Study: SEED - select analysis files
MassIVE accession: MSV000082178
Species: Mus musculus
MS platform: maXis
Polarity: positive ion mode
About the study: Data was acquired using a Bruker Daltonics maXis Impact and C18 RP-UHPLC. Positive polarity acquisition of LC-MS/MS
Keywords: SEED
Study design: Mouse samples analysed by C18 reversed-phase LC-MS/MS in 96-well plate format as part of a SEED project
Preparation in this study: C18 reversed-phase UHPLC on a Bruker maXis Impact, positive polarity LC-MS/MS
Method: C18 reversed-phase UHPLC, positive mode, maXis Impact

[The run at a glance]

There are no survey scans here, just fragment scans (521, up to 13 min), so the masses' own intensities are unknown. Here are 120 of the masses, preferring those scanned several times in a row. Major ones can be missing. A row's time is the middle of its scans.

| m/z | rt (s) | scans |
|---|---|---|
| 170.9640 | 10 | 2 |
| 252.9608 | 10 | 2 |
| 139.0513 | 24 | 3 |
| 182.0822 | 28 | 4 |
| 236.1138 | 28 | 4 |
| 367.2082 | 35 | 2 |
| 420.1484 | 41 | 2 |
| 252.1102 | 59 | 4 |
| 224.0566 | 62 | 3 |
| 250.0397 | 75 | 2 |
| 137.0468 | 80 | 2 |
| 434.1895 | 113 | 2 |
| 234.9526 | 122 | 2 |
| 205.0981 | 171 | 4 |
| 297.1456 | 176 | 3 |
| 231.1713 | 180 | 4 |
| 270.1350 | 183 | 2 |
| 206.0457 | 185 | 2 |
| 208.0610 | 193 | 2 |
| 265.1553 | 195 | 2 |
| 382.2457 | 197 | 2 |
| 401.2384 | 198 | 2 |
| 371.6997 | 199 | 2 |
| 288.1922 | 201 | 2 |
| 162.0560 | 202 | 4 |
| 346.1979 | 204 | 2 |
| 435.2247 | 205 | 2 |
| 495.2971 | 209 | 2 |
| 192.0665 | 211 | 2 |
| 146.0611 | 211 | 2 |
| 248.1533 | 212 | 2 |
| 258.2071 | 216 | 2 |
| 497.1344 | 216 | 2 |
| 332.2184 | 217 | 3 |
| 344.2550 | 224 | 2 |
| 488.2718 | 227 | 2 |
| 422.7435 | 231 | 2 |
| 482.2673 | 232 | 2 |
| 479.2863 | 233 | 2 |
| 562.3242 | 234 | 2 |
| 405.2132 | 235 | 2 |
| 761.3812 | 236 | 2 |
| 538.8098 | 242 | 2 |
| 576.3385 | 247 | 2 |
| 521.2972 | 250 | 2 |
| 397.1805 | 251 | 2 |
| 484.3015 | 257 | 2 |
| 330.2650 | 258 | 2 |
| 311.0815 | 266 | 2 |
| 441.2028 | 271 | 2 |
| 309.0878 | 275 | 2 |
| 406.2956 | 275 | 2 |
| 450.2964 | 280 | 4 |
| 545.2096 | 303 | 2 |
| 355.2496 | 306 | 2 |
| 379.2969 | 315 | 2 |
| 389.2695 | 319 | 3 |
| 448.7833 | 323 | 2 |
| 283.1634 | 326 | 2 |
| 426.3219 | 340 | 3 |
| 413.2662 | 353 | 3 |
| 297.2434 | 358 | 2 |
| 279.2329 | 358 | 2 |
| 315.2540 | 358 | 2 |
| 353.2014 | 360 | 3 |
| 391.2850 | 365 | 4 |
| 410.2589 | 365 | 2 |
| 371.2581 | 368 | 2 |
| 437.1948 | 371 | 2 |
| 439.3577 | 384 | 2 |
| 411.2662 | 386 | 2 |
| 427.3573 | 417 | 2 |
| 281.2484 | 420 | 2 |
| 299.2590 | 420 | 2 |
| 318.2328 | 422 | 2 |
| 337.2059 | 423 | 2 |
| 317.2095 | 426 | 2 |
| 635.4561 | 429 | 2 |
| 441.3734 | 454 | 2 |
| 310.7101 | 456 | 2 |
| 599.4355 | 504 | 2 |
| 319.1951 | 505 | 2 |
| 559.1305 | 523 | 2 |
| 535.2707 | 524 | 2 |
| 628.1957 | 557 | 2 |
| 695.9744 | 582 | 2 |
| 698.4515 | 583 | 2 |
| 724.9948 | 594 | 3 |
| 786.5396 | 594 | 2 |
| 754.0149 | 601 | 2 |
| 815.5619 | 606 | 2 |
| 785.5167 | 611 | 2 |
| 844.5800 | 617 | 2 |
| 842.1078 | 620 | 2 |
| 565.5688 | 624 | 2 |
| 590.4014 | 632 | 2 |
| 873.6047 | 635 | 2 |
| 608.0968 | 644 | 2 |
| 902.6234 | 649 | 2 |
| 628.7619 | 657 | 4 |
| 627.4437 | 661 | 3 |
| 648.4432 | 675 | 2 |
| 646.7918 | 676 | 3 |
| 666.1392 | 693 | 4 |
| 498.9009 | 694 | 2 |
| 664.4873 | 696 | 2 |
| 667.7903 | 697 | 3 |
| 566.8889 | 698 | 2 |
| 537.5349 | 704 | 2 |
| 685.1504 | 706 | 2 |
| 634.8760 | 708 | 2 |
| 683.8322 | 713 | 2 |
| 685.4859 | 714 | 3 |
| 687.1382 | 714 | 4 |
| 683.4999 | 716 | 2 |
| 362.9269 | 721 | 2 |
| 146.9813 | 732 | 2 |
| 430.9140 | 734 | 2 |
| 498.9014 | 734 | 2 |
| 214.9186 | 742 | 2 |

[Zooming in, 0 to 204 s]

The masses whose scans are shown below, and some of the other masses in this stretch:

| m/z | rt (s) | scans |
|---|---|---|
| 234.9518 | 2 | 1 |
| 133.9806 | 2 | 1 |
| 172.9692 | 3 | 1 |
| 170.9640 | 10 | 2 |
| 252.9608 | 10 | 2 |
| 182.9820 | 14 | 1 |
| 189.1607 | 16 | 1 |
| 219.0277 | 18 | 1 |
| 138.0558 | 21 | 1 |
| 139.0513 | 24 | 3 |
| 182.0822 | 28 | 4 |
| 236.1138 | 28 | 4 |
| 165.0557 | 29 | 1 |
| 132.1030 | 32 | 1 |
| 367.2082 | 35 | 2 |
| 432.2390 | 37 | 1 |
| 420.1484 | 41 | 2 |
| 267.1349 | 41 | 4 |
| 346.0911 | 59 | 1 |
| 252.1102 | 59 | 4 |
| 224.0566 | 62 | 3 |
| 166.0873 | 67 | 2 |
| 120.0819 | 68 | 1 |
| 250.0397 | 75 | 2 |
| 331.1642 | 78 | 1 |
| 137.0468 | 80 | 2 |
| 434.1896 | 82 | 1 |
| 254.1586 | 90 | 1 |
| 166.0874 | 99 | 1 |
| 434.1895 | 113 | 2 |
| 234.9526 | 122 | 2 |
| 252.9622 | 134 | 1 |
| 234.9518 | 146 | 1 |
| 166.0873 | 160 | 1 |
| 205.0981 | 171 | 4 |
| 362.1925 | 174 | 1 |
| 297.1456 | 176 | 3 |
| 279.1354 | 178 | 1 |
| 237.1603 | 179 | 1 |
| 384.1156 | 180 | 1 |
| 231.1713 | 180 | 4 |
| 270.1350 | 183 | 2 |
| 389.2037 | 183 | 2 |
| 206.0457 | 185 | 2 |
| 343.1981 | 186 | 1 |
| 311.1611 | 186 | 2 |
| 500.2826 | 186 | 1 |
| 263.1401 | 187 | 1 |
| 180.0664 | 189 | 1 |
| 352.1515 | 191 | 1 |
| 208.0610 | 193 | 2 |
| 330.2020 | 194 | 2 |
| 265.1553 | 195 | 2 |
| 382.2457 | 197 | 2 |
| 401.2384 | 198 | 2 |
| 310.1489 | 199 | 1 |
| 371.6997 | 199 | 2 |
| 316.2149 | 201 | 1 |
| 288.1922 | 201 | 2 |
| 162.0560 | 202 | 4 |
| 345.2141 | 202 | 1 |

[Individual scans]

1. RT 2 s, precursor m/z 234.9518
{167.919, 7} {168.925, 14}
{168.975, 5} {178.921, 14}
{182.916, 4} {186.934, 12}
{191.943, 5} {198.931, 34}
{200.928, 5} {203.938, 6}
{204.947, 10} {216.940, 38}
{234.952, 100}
Likely inorganic or metal-containing ion. (p = 0.80)

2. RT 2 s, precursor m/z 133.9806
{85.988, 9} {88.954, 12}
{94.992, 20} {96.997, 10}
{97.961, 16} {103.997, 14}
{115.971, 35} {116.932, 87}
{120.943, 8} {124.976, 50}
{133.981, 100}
Likely inorganic or metal-containing ion. (p = 0.80)

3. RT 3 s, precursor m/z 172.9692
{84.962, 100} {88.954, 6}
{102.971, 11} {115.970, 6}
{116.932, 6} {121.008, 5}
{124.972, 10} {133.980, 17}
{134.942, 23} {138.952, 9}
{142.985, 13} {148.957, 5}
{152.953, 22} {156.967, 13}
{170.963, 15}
Likely inorganic or metal-containing ion. (p = 0.80)

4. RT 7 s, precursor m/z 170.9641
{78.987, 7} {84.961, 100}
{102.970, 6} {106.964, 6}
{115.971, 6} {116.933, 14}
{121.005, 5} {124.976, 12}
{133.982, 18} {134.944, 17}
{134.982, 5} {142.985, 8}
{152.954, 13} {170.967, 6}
Likely inorganic or metal-containing ion. (p = 0.80)

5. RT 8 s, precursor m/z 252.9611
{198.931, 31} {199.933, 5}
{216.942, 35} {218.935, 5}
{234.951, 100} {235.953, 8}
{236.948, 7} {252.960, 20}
Likely inorganic or metal-containing ion. (p = 0.80)

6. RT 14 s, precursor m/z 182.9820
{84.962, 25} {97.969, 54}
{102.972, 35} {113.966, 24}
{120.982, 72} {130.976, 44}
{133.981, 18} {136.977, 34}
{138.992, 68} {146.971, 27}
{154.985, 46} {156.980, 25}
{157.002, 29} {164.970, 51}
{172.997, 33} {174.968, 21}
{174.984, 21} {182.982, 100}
Likely inorganic or metal-containing ion. (p = 0.80)

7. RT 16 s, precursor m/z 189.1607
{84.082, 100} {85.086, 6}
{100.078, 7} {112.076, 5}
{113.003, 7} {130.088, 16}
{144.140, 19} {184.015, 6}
Ion formula probably C9H21N2O2+. This scan alone may not settle the call. (p = 0.90).
Assigned peaks:
  84.082 = C5H10N+
  100.078 = C5H10NO+ loss of C4H11NO
  112.076 = C6H10NO+
  130.088 = C6H12NO2+ loss of C3H9N
  144.140 = C8H18NO+ loss of CH3NO

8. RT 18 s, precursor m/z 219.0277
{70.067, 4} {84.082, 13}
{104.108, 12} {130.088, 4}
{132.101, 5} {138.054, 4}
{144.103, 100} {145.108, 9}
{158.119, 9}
Unknown.

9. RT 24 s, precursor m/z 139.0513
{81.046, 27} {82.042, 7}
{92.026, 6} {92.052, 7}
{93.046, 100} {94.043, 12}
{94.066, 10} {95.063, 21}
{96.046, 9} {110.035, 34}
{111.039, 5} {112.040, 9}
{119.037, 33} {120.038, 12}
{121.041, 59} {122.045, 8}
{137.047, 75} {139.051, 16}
Likely Urocanic acid, O=C(O)C=Cc1cnc[nH]1 (C6H6N2O2, [M+H]+).

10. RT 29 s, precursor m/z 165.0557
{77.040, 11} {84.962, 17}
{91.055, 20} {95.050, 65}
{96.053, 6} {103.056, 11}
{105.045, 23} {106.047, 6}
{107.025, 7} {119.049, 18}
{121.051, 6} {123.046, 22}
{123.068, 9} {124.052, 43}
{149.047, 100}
Ion formula probably C9H9O3+. (p = 0.78).
Assigned peaks:
  77.040 = C6H5+ loss of C3H4O3
  91.055 = C7H7+ loss of C2H2O3
  95.050 = C6H7O+ loss of C3H2O2
  119.049 = C8H7O+ loss of CH2O2
  123.046 = C7H7O2+ loss of C2H2O
  124.052 = C7H8O2+•

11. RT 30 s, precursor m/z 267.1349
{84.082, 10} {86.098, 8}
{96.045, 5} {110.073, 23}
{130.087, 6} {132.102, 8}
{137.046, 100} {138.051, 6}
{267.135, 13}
The ion is C13H19N2O4+. This scan alone may not settle the call.

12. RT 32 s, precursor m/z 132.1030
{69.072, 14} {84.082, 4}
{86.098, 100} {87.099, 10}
[M+H]+ of C6H13NO2; probably Isoleucine, CCC(C)C(N)C(=O)O or a near isomer. (p = 0.83). Class: Carboxylic acids and derivatives.
Assigned peaks:
  84.082 = C5H10N+ loss of CH4O2
  86.098 = C5H12N+ loss of CH2O2

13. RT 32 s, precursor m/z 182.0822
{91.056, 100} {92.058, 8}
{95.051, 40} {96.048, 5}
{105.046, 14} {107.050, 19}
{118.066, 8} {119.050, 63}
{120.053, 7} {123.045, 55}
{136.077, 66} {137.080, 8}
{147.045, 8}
C9H11NO3, seen as [M+H]+. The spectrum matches Tyrosine, NC(Cc1ccc(O)cc1)C(=O)O (MSI level 2). (Organic acids and derivatives / Carboxylic acids and derivatives).
Assigned peaks:
  91.056 = C7H7+ benzyl/tropylium
  95.051 = C6H7O+ loss of C3H5NO2
  107.050 = C7H7O+ hydroxybenzyl
  118.066 = C8H8N+ loss of CH2O2 + H2O
  119.050 = C8H7O+ loss of CH5NO2
  123.045 = C7H7O2+ loss of C2H5NO
  136.077 = C8H10NO+ tyrosine immonium
  147.045 = C9H7O2+ loss of H2O + NH3

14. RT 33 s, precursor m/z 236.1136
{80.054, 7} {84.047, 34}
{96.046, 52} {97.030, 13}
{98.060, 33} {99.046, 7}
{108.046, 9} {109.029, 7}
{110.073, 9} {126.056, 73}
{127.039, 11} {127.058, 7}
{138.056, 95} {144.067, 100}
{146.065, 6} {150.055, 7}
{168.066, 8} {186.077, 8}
Tentatively Methyl 2-acetamido-2-deoxy-glucopyranoside, COC1OC(CO)C(O)C(O)C1NC(C)=O (C9H17NO6, [M+H]+). (p = 0.53). Class: Organooxygen compounds.
Candidates for C9H17NO6 [M+H]+, with the chance of each:
  0.53 Methyl 2-acetamido-2-deoxy-glucopyranoside, COC1OC(CO)C(O)C(O)C1NC(C)=O
  0.12 COC1C(O)C(CO)OC(O)C1NC(C)=O
  0.35 something else
Assigned peaks:
  96.046 = C5H6NO+
  97.030 = C5H5O2+
  98.060 = C5H8NO+
  99.046 = C5H7O2+
  108.046 = C6H6NO+
  109.029 = C6H5O2+
  126.056 = C6H8NO2+
  127.039 = C6H7O3+
  138.056 = C7H8NO2+
  144.067 = C6H10NO3+ loss of C3H8O3
  168.066 = C8H10NO3+
  186.077 = C8H12NO4+

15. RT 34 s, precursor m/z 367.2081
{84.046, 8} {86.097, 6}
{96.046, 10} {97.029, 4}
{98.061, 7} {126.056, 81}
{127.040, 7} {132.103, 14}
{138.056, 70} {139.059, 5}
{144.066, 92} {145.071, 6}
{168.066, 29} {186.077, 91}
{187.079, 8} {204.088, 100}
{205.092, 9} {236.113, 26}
By mass alone: 144.066 C6H10NO3+, 98.061 C5H8NO+, 96.046 C5H6NO+, 86.097 C5H12N+. Candidate ion formulas, none certain: C15H31N2O8+ 0.26.

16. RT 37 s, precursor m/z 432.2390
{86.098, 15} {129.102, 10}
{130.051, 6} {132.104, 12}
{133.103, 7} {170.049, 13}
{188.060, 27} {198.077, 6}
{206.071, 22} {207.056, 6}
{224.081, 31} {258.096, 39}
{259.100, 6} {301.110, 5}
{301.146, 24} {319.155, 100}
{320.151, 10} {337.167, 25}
By mass alone: 133.103 C10H13+, 132.104 C6H14NO2+, 130.051 C5H8NO3+, 86.098 C5H12N+.

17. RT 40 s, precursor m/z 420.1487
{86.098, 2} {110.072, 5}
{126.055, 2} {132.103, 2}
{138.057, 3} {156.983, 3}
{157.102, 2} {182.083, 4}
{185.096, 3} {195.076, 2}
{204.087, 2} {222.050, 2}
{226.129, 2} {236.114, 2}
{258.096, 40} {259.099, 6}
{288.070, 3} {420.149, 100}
Precursor loses C6H10O5 to 258.096. By mass alone: 138.057 C7H8NO2+, 86.098 C5H12N+. Candidate ion formulas, none certain: C21H26NO6S+ 0.50.

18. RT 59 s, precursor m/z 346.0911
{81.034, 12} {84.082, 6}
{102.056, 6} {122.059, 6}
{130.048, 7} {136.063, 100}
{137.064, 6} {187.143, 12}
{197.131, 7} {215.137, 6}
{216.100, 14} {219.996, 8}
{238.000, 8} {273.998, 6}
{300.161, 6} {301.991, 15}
Ion formula probably C11H17N5O6P+. This scan alone may not settle the call. (p = 0.73).
Candidates for C11H16N5O6P [M+H]+, with the chance of each:
  0.11 COC1CC(n2cnc3c(N)ncnc32)OC1COP(=O)(O)O
  0.09 COP(=O)(O)OCC1OC(n2cnc3c(N)ncnc32)CC1O
  0.80 something else
Assigned peaks:
  81.034 = C5H5O+
  84.082 = C5H10N+
  102.056 = C4H8NO2+
  136.063 = C5H6N5+
  197.131 = C10H17N2O2+
  273.998 = C6H5N5O6P+ loss of C5H12

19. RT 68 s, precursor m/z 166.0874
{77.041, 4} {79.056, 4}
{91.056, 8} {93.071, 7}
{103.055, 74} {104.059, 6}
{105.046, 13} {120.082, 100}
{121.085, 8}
[M+H]+, C9H11NO2, NC(Cc1ccccc1)C(=O)O, Phenylalanine [level 2].
Assigned peaks:
  91.056 = C7H7+ benzyl/tropylium
  93.071 = C7H9+ loss of C2H3NO2
  103.055 = C8H7+ loss of CH5NO2
  120.082 = C8H10N+ phenylalanine immonium

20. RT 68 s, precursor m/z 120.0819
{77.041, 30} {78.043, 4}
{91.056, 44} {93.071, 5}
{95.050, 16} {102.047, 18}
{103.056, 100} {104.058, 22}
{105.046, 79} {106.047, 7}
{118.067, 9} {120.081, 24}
The ion is C8H10N+. May be an in-source fragment. (p = 1.00).
Assigned peaks:
  91.056 = C7H7+ loss of CH3N
  93.071 = C7H9+ loss of HCN
  102.047 = C8H6+•
  103.056 = C8H7+ loss of NH3
  120.081 = C8H10N+ (precursor)

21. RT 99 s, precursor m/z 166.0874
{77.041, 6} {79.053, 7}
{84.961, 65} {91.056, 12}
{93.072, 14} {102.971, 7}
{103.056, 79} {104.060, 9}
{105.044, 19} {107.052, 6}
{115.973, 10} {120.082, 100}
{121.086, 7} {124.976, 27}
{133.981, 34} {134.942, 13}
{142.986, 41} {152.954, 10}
Ion formula probably C9H12NO2+. This scan alone may not settle the call. Much of the strong signal is not assigned to this ion.

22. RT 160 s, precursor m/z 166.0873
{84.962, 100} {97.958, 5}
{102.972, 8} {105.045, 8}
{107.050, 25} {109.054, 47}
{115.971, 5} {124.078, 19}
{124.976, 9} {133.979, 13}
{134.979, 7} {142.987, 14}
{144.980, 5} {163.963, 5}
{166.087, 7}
The ion is C9H12NO2+. Much of the strong signal is not assigned to this ion.

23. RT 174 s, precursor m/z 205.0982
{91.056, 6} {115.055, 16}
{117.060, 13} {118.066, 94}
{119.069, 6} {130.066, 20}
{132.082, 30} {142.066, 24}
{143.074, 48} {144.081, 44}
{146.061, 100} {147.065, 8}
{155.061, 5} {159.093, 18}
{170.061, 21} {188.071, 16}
Level 2: Tryptophan | C11H12N2O2 | [M+H]+ | c1cccc2c(CC(N)C(=O)O)c[nH]c12.
Assigned peaks:
  91.056 = C7H7+
  115.055 = C9H7+ loss of C2H6N2O2
  118.066 = C8H8N+ loss of C3H5NO2
  130.066 = C9H8N+ indolylmethyl (quinolinium)
  132.082 = C9H10N+ loss of C2H3NO2
  142.066 = C10H8N+ loss of CH5NO2
  143.074 = C10H9N+•
  144.081 = C10H10N+ loss of CH3NO2
  146.061 = C9H8NO+ loss of C2H5NO
  159.093 = C10H11N2+ tryptophan immonium
  170.061 = C11H8NO+ loss of H2O + NH3
  188.071 = C11H10NO2+ loss of NH3

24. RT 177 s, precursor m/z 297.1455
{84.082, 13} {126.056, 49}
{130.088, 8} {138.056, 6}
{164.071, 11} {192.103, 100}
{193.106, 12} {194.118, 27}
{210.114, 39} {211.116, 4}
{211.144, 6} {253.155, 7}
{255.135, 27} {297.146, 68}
Likely formula C14H20N2O5 ([M+H]+, ion C14H21N2O5+). (p = 0.97). Class: Carboxylic acids and derivatives.
Candidates for C14H20N2O5 [M+H]+, with the chance of each:
  0.07 CC(=O)NC(CCCCn1cc(O)c(=O)cc1C)C(=O)O (in silico)
  0.05 CC(=O)NC(CCCCn1ccc(=O)c(O)c1C)C(=O)O (in silico)
  0.04 CC(=O)NC(CCCCNCC(=O)c1ccco1)C(=O)O (in silico)
  0.84 something else
Assigned peaks:
  84.082 = C5H10N+
  126.056 = C6H8NO2+
  130.088 = C6H12NO2+
  138.056 = C7H8NO2+
  164.071 = C9H10NO2+
  192.103 = C11H14NO2+
  194.118 = C11H16NO2+
  210.114 = C11H16NO3+ loss of C3H5NO2
  211.144 = C11H19N2O2+ loss of C3H2O3
  253.155 = C13H21N2O3+ loss of CO2
  255.135 = C12H19N2O4+ loss of C2H2O
  297.146 = C14H21N2O5+ (precursor)

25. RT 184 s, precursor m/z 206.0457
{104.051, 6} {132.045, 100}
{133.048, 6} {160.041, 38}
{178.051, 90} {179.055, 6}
[M+H]+ of xanthurenic acid (C10H7NO4); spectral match. O=C(O)c1cc(O)c2cccc(O)c2n1. Belongs to Organoheterocyclic compounds > Quinolines and derivatives.
Assigned peaks:
  104.051 = C7H6N+
  132.045 = C8H6NO+ loss of C2H2O3
  160.041 = C9H6NO2+ loss of CH2O2
  178.051 = C9H8NO3+ loss of CO

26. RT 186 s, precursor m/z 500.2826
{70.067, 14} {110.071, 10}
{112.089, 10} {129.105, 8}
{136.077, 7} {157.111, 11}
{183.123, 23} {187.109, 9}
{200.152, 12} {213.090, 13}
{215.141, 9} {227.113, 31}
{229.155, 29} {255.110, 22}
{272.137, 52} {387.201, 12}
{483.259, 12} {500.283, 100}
Likely formula C21H37N7O7 ([M+H]+, ion C21H38N7O7+). (p = 0.90).
Assigned peaks:
  110.071 = C5H8N3+
  112.089 = C5H10N3+
  136.077 = C8H10NO+
  187.109 = C8H15N2O3+
  200.152 = C8H18N5O+
  215.141 = C10H19N2O3+
  255.110 = C10H15N4O4+
  272.137 = C10H18N5O4+
  387.201 = C15H27N6O6+
  483.259 = C21H35N6O7+ loss of NH3
  500.283 = C21H38N7O7+ (precursor)

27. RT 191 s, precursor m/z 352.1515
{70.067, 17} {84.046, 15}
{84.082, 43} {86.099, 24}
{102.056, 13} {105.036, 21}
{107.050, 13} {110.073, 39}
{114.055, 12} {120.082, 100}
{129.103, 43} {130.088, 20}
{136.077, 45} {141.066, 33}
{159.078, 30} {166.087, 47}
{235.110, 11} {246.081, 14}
[M+H]+ of C16H21N3O6; a weak lead is Ala-Asp-Phe, CC(N)C(=O)NC(CC(=O)O)C(=O)NC(Cc1ccccc1)C(=O)O or something close to it. (p = 0.51).
Candidates for C16H21N3O6 [M+H]+, with the chance of each:
  0.06 Asp-Ala-Phe, CC(NC(=O)C(N)CC(=O)O)C(=O)NC(Cc1ccccc1)C(=O)O
  0.06 Ala-Asp-Phe, CC(N)C(=O)NC(CC(=O)O)C(=O)NC(Cc1ccccc1)C(=O)O
  0.05 Glu-Gly-Phe, NC(CCC(=O)O)C(=O)NCC(=O)NC(Cc1ccccc1)C(=O)O
  0.83 something else
Assigned peaks:
  84.046 = C4H6NO+
  84.082 = C5H10N+
  102.056 = C4H8NO2+
  107.050 = C7H7O+
  110.073 = C5H8N3+
  114.055 = C5H8NO2+
  120.082 = C8H10N+
  129.103 = C6H13N2O+
  130.088 = C6H12NO2+
  136.077 = C8H10NO+
  141.066 = C6H9N2O2+
  159.078 = C6H11N2O3+
  166.087 = C9H12NO2+
  235.110 = C12H15N2O3+

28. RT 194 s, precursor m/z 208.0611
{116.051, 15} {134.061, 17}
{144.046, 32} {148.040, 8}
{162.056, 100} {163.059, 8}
Likely formula C10H9NO4 ([M+H]+, ion C10H10NO4+). (p = 1.00).
Candidates for C10H9NO4 [M+H]+, with the chance of each:
  0.14 2-(7-hydroxy-2-oxo-1,3-dihydroindol-3-yl)acetic acid, O=C(O)CC1C(=O)Nc2c(O)cccc21
  0.05 2-(6-hydroxy-2-oxo-1,3-dihydroindol-3-yl)acetic acid, O=C(O)CC1C(=O)Nc2cc(O)ccc21
  0.03 2-(5-hydroxy-2-oxo-1,3-dihydroindol-3-yl)acetic acid, O=C(O)CC1C(=O)Nc2ccc(O)cc21 (in silico)
  0.78 something else
Assigned peaks:
  116.051 = C8H6N+ loss of C2H4O4
  134.061 = C8H8NO+ loss of C2H2O3
  144.046 = C9H6NO+ loss of CH2O2 + H2O
  148.040 = C8H6NO2+ loss of C2H4O2
  162.056 = C9H8NO2+ loss of CH2O2

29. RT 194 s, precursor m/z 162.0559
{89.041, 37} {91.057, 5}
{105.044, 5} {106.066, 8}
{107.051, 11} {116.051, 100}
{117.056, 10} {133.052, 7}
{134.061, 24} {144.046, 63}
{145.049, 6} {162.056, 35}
The ion is C9H8NO2+. (p = 1.00). Class: Quinolines and derivatives. May be an in-source fragment.
Assigned peaks:
  106.066 = C7H8N+ loss of C2O2
  107.051 = C7H7O+ loss of C2HNO
  116.051 = C8H6N+ loss of CH2O2
  134.061 = C8H8NO+ loss of CO
  144.046 = C9H6NO+ loss of H2O
  162.056 = C9H8NO2+ (precursor)

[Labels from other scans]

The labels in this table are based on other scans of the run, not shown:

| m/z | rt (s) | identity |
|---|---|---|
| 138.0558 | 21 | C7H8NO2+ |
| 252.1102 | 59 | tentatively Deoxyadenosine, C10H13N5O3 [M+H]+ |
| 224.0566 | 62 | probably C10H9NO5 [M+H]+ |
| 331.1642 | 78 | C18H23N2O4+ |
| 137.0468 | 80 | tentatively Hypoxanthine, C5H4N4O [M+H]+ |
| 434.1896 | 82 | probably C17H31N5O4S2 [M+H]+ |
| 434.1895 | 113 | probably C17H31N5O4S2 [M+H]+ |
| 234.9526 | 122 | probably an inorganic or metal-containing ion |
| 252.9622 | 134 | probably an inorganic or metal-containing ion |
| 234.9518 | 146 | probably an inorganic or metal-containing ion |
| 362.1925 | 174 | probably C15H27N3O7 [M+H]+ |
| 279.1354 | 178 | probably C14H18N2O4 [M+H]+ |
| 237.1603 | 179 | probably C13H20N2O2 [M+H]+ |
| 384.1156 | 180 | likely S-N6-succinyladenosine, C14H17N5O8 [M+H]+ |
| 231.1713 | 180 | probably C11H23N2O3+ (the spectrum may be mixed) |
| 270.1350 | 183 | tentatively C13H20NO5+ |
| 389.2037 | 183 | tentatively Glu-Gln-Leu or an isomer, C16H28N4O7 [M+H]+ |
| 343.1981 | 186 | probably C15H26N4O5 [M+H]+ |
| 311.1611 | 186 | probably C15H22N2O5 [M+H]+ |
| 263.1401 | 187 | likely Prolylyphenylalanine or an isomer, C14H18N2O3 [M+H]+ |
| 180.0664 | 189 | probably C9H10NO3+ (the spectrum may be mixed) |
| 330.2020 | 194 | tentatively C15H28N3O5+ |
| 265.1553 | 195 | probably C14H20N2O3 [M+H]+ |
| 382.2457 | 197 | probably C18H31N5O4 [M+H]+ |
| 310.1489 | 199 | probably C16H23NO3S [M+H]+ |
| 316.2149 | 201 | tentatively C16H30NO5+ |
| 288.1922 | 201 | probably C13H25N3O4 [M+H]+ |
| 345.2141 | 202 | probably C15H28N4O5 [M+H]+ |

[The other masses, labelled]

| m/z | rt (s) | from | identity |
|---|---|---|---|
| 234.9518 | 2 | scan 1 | probably an inorganic or metal-containing ion |
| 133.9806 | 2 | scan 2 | probably an inorganic or metal-containing ion |
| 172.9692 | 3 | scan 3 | probably an inorganic or metal-containing ion |
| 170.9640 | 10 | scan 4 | probably an inorganic or metal-containing ion |
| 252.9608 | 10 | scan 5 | probably an inorganic or metal-containing ion |
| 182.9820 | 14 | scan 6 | probably an inorganic or metal-containing ion |
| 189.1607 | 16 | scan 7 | tentatively C9H21N2O2+ |
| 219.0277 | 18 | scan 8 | unknown |
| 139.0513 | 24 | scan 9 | likely Urocanic acid, C6H6N2O2 [M+H]+ |
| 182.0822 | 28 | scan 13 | putatively Tyrosine, C9H11NO3 [M+H]+ |
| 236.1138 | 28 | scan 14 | tentatively Methyl 2-acetamido-2-deoxy-glucopyranoside, C9H17NO6 [M+H]+ |
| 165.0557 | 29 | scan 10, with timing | probably [M+H-NH3]+ of the molecule that gives 182.0822 (putatively Tyrosine) |
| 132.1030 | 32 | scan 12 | likely Isoleucine or an isomer, C6H13NO2 [M+H]+ |
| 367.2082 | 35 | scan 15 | unknown |
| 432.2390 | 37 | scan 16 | unknown |
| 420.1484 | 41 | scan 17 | unknown |
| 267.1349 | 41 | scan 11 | probably C13H19N2O4+ |
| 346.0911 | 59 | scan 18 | tentatively C11H17N5O6P+ |
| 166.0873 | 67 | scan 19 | putatively Phenylalanine, C9H11NO2 [M+H]+ |
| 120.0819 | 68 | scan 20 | C8H10N+ |
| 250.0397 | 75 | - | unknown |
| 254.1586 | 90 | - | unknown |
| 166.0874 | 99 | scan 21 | tentatively C9H12NO2+ (the spectrum may be mixed) |
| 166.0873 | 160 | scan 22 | probably C9H12NO2+ (the spectrum may be mixed) |
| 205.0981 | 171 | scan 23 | putatively Tryptophan, C11H12N2O2 [M+H]+ |
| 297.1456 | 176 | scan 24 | probably C14H20N2O5 [M+H]+ |
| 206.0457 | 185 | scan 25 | putatively xanthurenic acid, C10H7NO4 [M+H]+ |
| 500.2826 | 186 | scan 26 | probably C21H37N7O7 [M+H]+ |
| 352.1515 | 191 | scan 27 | tentatively Ala-Asp-Phe or an isomer, C16H21N3O6 [M+H]+ |
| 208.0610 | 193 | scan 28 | probably C10H9NO4 [M+H]+ |
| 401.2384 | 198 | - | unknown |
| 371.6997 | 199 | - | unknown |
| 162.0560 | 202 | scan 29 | C9H8NO2+ |

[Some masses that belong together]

- At 28 s, 2 masses probably come from one molecule, putatively Tyrosine (C9H11NO3): 182.0822 [M+H]+ and 165.0557 [M+H-NH3]+.